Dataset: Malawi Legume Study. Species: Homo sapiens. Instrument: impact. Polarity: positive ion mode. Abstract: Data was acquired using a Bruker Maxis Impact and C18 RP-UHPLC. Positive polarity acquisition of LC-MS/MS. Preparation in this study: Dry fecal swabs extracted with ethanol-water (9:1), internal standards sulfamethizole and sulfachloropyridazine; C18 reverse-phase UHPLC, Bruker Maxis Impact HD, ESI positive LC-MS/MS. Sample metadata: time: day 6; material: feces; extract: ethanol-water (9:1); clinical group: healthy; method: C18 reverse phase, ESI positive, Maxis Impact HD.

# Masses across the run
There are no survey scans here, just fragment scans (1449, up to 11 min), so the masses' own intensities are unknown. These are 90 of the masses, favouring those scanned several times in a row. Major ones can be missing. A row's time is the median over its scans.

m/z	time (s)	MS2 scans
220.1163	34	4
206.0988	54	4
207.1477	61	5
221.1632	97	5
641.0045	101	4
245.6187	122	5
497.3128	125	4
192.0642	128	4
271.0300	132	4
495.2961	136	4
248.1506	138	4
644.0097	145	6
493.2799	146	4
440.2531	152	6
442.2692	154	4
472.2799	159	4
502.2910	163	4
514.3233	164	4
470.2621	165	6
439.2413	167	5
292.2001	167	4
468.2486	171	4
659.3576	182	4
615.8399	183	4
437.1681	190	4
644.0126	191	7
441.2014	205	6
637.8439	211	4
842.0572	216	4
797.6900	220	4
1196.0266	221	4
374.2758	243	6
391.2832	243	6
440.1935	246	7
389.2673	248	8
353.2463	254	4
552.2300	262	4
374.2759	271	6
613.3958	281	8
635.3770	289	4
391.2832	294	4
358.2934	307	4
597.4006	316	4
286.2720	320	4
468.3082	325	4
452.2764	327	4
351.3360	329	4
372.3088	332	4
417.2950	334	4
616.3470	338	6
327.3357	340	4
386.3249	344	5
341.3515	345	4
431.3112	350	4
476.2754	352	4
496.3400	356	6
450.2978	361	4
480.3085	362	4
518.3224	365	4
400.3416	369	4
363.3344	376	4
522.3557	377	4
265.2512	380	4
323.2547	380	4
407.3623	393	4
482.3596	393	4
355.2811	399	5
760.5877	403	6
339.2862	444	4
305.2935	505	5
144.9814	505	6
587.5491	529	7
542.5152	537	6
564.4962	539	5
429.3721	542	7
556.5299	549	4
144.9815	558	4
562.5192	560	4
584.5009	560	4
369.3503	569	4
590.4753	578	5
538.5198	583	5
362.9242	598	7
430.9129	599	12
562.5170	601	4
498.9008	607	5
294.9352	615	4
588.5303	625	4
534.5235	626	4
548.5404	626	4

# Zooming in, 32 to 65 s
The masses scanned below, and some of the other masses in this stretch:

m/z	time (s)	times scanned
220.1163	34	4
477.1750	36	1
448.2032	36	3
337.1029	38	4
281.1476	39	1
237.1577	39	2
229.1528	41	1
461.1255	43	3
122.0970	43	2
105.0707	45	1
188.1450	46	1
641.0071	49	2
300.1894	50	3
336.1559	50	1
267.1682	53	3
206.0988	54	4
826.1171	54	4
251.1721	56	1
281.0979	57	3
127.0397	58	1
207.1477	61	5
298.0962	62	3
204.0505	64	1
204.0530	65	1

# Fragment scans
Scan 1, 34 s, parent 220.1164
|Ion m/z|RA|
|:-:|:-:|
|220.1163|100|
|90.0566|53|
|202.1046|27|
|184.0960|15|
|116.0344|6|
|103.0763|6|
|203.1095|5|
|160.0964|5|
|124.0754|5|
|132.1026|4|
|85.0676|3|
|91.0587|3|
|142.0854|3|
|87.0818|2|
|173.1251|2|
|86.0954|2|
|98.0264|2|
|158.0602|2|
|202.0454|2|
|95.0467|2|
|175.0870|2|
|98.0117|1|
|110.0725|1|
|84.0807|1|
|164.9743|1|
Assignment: pantothenic acid, CC(C)(CO)C(O)C(=O)NCCC(=O)O; C9H17NO5, [M+H]+. No standard was run. Likely class: Organooxygen compounds.
Peak formulas, by exact mass:
86.0954 C5H12N+
87.0818 C5H11O+
103.0763 C5H11O2+ (piece *C(O)C(C)(C)CO)
116.0344 C4H6NO3+ (piece *C(=O)NCCC(=O)O)
124.0754 C7H10NO+
132.1026 C6H14NO2+ (loss of C3H4O3)
142.0854 C7H12NO2+ (loss of C2H6O3)
160.0964 C7H14NO3+ (piece *CNC(=O)C(O)C(C)(C)CO)
184.0960 C9H14NO3+ (loss of 2 H2O)
202.1046 C9H16NO4+ (loss of H2O)
220.1163 C9H18NO5+ precursor
Structure candidates for C9H17NO5 [M+H]+, most likely first:
pantothenic acid, CC(C)(CO)C(O)C(=O)NCCC(=O)O (91%)
not listed (9%)

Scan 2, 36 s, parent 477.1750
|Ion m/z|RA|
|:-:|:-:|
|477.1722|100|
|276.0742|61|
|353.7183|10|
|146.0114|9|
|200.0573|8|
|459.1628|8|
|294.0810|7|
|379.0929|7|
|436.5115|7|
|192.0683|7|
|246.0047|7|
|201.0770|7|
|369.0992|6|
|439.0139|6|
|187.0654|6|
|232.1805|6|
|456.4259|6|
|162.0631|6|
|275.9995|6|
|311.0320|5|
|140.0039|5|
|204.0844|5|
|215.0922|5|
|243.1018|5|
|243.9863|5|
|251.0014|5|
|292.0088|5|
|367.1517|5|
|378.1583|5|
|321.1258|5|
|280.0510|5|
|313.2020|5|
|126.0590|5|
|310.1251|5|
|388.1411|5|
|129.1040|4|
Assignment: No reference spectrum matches. Candidate ion formulas, none certain: C23H30N2O7P+, score 0.08. Neutral losses: H2O to 459.1628.

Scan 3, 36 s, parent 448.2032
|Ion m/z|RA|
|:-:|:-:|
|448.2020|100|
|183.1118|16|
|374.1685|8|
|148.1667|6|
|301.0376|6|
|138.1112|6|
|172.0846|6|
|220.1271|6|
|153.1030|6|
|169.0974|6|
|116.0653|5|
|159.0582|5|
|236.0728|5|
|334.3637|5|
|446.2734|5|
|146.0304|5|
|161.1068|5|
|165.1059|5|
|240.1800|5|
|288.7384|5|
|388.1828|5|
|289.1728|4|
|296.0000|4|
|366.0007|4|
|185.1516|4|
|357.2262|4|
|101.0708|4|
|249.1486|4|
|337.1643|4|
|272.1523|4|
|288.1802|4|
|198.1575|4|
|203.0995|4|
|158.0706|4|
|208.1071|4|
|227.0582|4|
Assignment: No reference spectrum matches. No formula scored well. Neutral losses: C2H4O2 to 388.1828. By mass alone: 101.0708 C4H9N2O+.

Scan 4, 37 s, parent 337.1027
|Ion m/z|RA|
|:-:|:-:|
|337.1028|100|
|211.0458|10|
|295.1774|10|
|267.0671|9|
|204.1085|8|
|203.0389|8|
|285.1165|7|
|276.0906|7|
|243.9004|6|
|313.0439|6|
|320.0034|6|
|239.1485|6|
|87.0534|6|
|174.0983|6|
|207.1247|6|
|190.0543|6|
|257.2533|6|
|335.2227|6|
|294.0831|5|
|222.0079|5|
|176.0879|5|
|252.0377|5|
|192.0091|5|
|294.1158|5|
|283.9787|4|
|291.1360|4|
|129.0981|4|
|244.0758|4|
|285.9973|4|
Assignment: Best ion formula, uncertain: C18H18NaO5+. Another ion of the same compound would help confirm this.

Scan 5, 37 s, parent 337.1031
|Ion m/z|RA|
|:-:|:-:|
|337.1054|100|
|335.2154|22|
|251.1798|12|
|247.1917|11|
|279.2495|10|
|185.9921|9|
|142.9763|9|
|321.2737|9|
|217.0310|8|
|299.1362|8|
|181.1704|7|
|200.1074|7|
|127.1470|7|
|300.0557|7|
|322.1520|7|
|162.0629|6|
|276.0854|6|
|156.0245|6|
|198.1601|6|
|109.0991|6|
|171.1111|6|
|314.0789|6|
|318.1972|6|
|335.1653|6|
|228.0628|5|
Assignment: Best ion formula, uncertain: C18H18NaO5+. Another ion of the same compound would help confirm this.

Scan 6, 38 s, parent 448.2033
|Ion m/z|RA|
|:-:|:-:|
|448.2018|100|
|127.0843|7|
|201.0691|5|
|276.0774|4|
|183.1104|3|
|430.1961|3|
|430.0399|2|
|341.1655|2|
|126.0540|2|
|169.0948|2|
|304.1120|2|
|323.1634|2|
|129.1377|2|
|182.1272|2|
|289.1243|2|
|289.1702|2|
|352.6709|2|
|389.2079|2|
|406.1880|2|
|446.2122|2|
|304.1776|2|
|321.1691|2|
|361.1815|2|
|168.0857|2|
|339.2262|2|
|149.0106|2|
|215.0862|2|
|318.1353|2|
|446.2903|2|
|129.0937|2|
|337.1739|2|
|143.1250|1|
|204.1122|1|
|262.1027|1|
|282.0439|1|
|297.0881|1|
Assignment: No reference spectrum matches. No formula scored well. Neutral losses: H2O to 430.1961. By mass alone: 129.1377 C7H17N2+.

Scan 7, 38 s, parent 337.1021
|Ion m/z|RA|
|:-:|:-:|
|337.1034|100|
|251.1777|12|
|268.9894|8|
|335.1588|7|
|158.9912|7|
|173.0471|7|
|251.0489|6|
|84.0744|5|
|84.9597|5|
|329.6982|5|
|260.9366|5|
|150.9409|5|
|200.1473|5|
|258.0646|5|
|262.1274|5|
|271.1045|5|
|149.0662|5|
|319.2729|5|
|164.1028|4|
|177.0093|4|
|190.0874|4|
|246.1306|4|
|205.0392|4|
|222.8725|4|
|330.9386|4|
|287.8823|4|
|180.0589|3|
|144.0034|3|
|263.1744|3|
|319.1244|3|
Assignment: Best ion formula, uncertain: C18H18NaO5+. Another ion of the same compound would help confirm this.

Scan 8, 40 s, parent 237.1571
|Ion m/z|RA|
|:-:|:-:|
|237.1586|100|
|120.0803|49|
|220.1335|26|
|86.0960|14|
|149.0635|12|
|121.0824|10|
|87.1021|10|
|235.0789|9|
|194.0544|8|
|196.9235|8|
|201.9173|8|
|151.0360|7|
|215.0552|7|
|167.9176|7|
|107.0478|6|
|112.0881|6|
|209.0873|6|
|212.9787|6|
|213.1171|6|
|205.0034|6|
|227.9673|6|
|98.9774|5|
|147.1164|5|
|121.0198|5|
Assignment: Likely formula C13H20N2O2 ([M+H]+, ion C13H21N2O2+). A better scan would help confirm this.
Peak formulas, by exact mass:
86.0960 C5H12N+
107.0478 C7H7O+
120.0803 C8H10N+
147.1164 C11H15+ (loss of C2H6N2O2)
220.1335 C13H18NO2+ (loss of NH3)
237.1586 C13H21N2O2+ precursor

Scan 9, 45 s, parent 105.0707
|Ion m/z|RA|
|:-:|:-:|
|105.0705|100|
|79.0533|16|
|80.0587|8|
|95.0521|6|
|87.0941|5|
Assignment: Composition C8H9+; not identified further. A better scan would help confirm this.

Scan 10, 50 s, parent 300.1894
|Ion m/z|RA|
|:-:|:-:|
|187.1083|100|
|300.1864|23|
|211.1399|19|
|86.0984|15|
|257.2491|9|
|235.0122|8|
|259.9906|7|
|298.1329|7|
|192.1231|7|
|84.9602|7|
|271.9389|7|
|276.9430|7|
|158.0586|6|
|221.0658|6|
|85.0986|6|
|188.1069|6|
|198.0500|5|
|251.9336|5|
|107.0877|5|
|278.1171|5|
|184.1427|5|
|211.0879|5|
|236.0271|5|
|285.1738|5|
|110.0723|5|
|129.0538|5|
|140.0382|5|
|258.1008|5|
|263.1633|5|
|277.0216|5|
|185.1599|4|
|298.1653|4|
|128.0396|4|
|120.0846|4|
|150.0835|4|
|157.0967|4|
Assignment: Best ion formula, uncertain: C14H26N3O4+.
Peak formulas, by exact mass:
129.0538 C6H9O3+
158.0586 C10H8NO+
184.1427 C9H18N3O+
187.1083 C8H15N2O3+
188.1069 C12H14NO+
192.1231 C8H18NO4+
Structure candidates for C14H25N3O4 [M+H]+, most likely first:
Leu-Pro-Ala, CC(C)CC(N)C(=O)N1CCCC1C(=O)NC(C)C(=O)O (39%)
not listed (61%)

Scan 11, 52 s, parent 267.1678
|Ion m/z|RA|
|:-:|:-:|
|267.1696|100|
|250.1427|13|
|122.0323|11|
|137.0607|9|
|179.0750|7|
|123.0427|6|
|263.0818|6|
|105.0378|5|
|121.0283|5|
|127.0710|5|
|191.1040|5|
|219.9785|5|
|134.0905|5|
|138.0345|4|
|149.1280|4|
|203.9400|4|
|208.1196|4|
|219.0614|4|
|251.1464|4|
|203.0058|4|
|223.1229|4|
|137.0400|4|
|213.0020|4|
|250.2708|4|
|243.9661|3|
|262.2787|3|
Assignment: Best ion formula, uncertain: C14H23N2O3+. A better scan would help confirm this.

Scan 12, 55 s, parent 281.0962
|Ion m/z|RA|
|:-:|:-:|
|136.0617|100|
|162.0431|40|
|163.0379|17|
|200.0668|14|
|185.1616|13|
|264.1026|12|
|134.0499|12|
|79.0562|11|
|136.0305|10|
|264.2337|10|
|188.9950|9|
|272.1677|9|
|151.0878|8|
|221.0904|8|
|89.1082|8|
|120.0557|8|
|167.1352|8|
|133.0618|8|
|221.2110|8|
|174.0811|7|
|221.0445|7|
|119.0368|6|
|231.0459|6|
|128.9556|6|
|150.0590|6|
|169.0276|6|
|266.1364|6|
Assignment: Likely formula C10H12N6O4 ([M+H]+, ion C10H13N6O4+). A better scan would help confirm this.
Peak formulas, by exact mass:
120.0557 C6H6N3+
133.0618 C4H9N2O3+
151.0878 C8H11N2O+
200.0668 C7H10N3O4+ (loss of C3H3N3)

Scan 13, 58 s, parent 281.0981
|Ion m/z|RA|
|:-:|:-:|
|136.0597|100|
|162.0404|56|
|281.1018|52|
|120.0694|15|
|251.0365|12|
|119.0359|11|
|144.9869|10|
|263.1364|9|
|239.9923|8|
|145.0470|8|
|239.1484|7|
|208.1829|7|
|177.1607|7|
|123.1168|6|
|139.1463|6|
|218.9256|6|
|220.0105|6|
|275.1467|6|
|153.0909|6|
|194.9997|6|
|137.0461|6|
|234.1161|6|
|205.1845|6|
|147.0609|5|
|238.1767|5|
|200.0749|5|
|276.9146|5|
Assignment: Likely formula C10H12N6O4 ([M+H]+, ion C10H13N6O4+). A better scan would help confirm this.
Peak formulas, by exact mass:
119.0359 C5H3N4+
137.0461 C5H5N4O+
162.0404 C6H4N5O+
200.0749 C6H10N5O3+ (loss of C4H3NO)

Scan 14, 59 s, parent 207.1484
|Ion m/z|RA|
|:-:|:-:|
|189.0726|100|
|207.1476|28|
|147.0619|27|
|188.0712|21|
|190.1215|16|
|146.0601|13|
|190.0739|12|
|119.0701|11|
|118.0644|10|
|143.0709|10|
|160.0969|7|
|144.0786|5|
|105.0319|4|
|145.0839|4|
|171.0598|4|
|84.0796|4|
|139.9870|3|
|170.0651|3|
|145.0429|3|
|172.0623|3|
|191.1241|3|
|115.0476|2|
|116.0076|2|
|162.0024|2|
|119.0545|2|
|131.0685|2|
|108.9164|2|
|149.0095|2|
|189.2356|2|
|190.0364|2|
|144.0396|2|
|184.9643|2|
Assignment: Composition C12H19N2O+; not identified further. A better scan would help confirm this. Much of the strong signal is not assigned to this ion.

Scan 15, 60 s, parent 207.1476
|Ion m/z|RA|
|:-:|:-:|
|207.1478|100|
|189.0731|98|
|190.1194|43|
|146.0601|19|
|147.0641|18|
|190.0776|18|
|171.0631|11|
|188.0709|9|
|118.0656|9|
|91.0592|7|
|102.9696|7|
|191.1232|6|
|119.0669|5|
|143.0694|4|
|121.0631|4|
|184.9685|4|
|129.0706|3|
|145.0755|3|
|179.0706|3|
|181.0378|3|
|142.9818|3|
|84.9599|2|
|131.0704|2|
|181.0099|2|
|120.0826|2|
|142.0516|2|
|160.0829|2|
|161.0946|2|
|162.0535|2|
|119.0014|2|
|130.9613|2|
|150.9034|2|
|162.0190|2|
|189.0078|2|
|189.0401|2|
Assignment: Composition C12H19N2O+; not identified further. A better scan would help confirm this. Much of the strong signal is not assigned to this ion.

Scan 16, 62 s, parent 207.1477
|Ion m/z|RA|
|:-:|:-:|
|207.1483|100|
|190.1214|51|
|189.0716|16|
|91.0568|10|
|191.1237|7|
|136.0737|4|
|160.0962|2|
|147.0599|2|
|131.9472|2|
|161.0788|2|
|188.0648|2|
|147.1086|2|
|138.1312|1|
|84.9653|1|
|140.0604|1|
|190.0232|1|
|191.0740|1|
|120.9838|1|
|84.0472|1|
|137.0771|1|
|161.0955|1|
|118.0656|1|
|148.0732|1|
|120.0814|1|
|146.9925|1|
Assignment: Likely formula C12H18N2O ([M+H]+, ion C12H19N2O+). A better scan would help confirm this.
Peak formulas, by exact mass:
136.0737 C8H10NO+ (loss of C4H9N)
190.1214 C12H16NO+ (loss of NH3)
207.1483 C12H19N2O+ precursor

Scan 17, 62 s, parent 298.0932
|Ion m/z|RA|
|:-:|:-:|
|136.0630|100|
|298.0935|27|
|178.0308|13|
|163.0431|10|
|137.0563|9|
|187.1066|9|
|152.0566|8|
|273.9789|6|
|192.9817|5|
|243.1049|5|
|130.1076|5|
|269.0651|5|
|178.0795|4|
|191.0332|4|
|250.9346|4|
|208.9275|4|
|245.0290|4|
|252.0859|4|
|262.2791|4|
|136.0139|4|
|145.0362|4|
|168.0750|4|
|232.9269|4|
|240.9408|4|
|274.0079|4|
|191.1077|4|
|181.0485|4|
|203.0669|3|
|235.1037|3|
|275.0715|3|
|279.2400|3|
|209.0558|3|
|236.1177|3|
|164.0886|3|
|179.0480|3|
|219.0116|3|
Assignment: Tentatively 5'-methylthioadenosine, CSCC1OC(n2cnc3c(N)ncnc32)C(O)C1O or a related isomer (C11H15N5O3S, [M+H]+). A better scan would help confirm this.
Peak formulas, by exact mass:
152.0566 C5H6N5O+
163.0431 C6H11O3S+
178.0308 C9H8NOS+
298.0935 C11H16N5O3S+ precursor
Structure candidates for C11H15N5O3S [M+H]+, most likely first:
5'-methylthioadenosine, CSCC1OC(n2cnc3c(N)ncnc32)C(O)C1O (17%)
CSC1C(O)C(CO)OC1n1cnc2c(N)ncnc21 (8%)
CSC1C(CO)OC(n2cnc3c(N)ncnc32)C1O (4%)
2-(6-aminopurin-9-yl)-5-(1-sulfanylethyl)oxolane-3,4-diol, CC(S)C1OC(n2cnc3c(N)ncnc32)C(O)C1O (3%)
not listed (68%)

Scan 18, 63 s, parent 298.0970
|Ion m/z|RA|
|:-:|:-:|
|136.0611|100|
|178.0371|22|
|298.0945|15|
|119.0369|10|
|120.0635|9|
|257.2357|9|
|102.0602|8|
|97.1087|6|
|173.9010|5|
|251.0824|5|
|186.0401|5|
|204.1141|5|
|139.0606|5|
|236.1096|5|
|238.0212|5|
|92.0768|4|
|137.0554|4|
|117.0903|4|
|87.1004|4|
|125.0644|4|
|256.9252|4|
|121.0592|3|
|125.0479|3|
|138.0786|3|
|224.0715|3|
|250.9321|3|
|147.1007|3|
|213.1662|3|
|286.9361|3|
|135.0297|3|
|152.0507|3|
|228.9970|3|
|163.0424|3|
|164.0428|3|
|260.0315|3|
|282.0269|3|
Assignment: Likely formula C11H15N5O3S ([M+H]+, ion C11H16N5O3S+). A better scan would help confirm this.
Peak formulas, by exact mass:
136.0611 C5H6N5+
139.0606 C5H7N4O+
204.1141 C11H14N3O+ (loss of H2N2O2S)
298.0945 C11H16N5O3S+ precursor

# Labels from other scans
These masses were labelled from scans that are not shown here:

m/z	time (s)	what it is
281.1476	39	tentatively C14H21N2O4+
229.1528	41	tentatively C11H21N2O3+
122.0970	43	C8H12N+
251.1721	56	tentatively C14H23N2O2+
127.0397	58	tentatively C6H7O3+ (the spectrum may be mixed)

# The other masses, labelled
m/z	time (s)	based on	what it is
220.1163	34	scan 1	pantothenic acid, C9H17NO5 [M+H]+
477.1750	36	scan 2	unknown
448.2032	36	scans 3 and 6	unknown
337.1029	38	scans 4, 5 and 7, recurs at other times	tentatively C18H18NaO5+ (perhaps background, or a peak's tail)
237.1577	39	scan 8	probably C13H20N2O2 [M+H]+
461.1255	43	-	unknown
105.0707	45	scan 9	probably C8H9+
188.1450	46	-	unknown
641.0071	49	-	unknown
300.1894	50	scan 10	tentatively C14H26N3O4+
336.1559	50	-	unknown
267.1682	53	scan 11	tentatively C14H23N2O3+
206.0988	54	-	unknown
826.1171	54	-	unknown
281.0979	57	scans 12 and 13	probably C10H12N6O4 [M+H]+
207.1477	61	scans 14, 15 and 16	probably C12H18N2O [M+H]+
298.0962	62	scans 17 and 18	tentatively 5'-methylthioadenosine or an isomer, C11H15N5O3S [M+H]+
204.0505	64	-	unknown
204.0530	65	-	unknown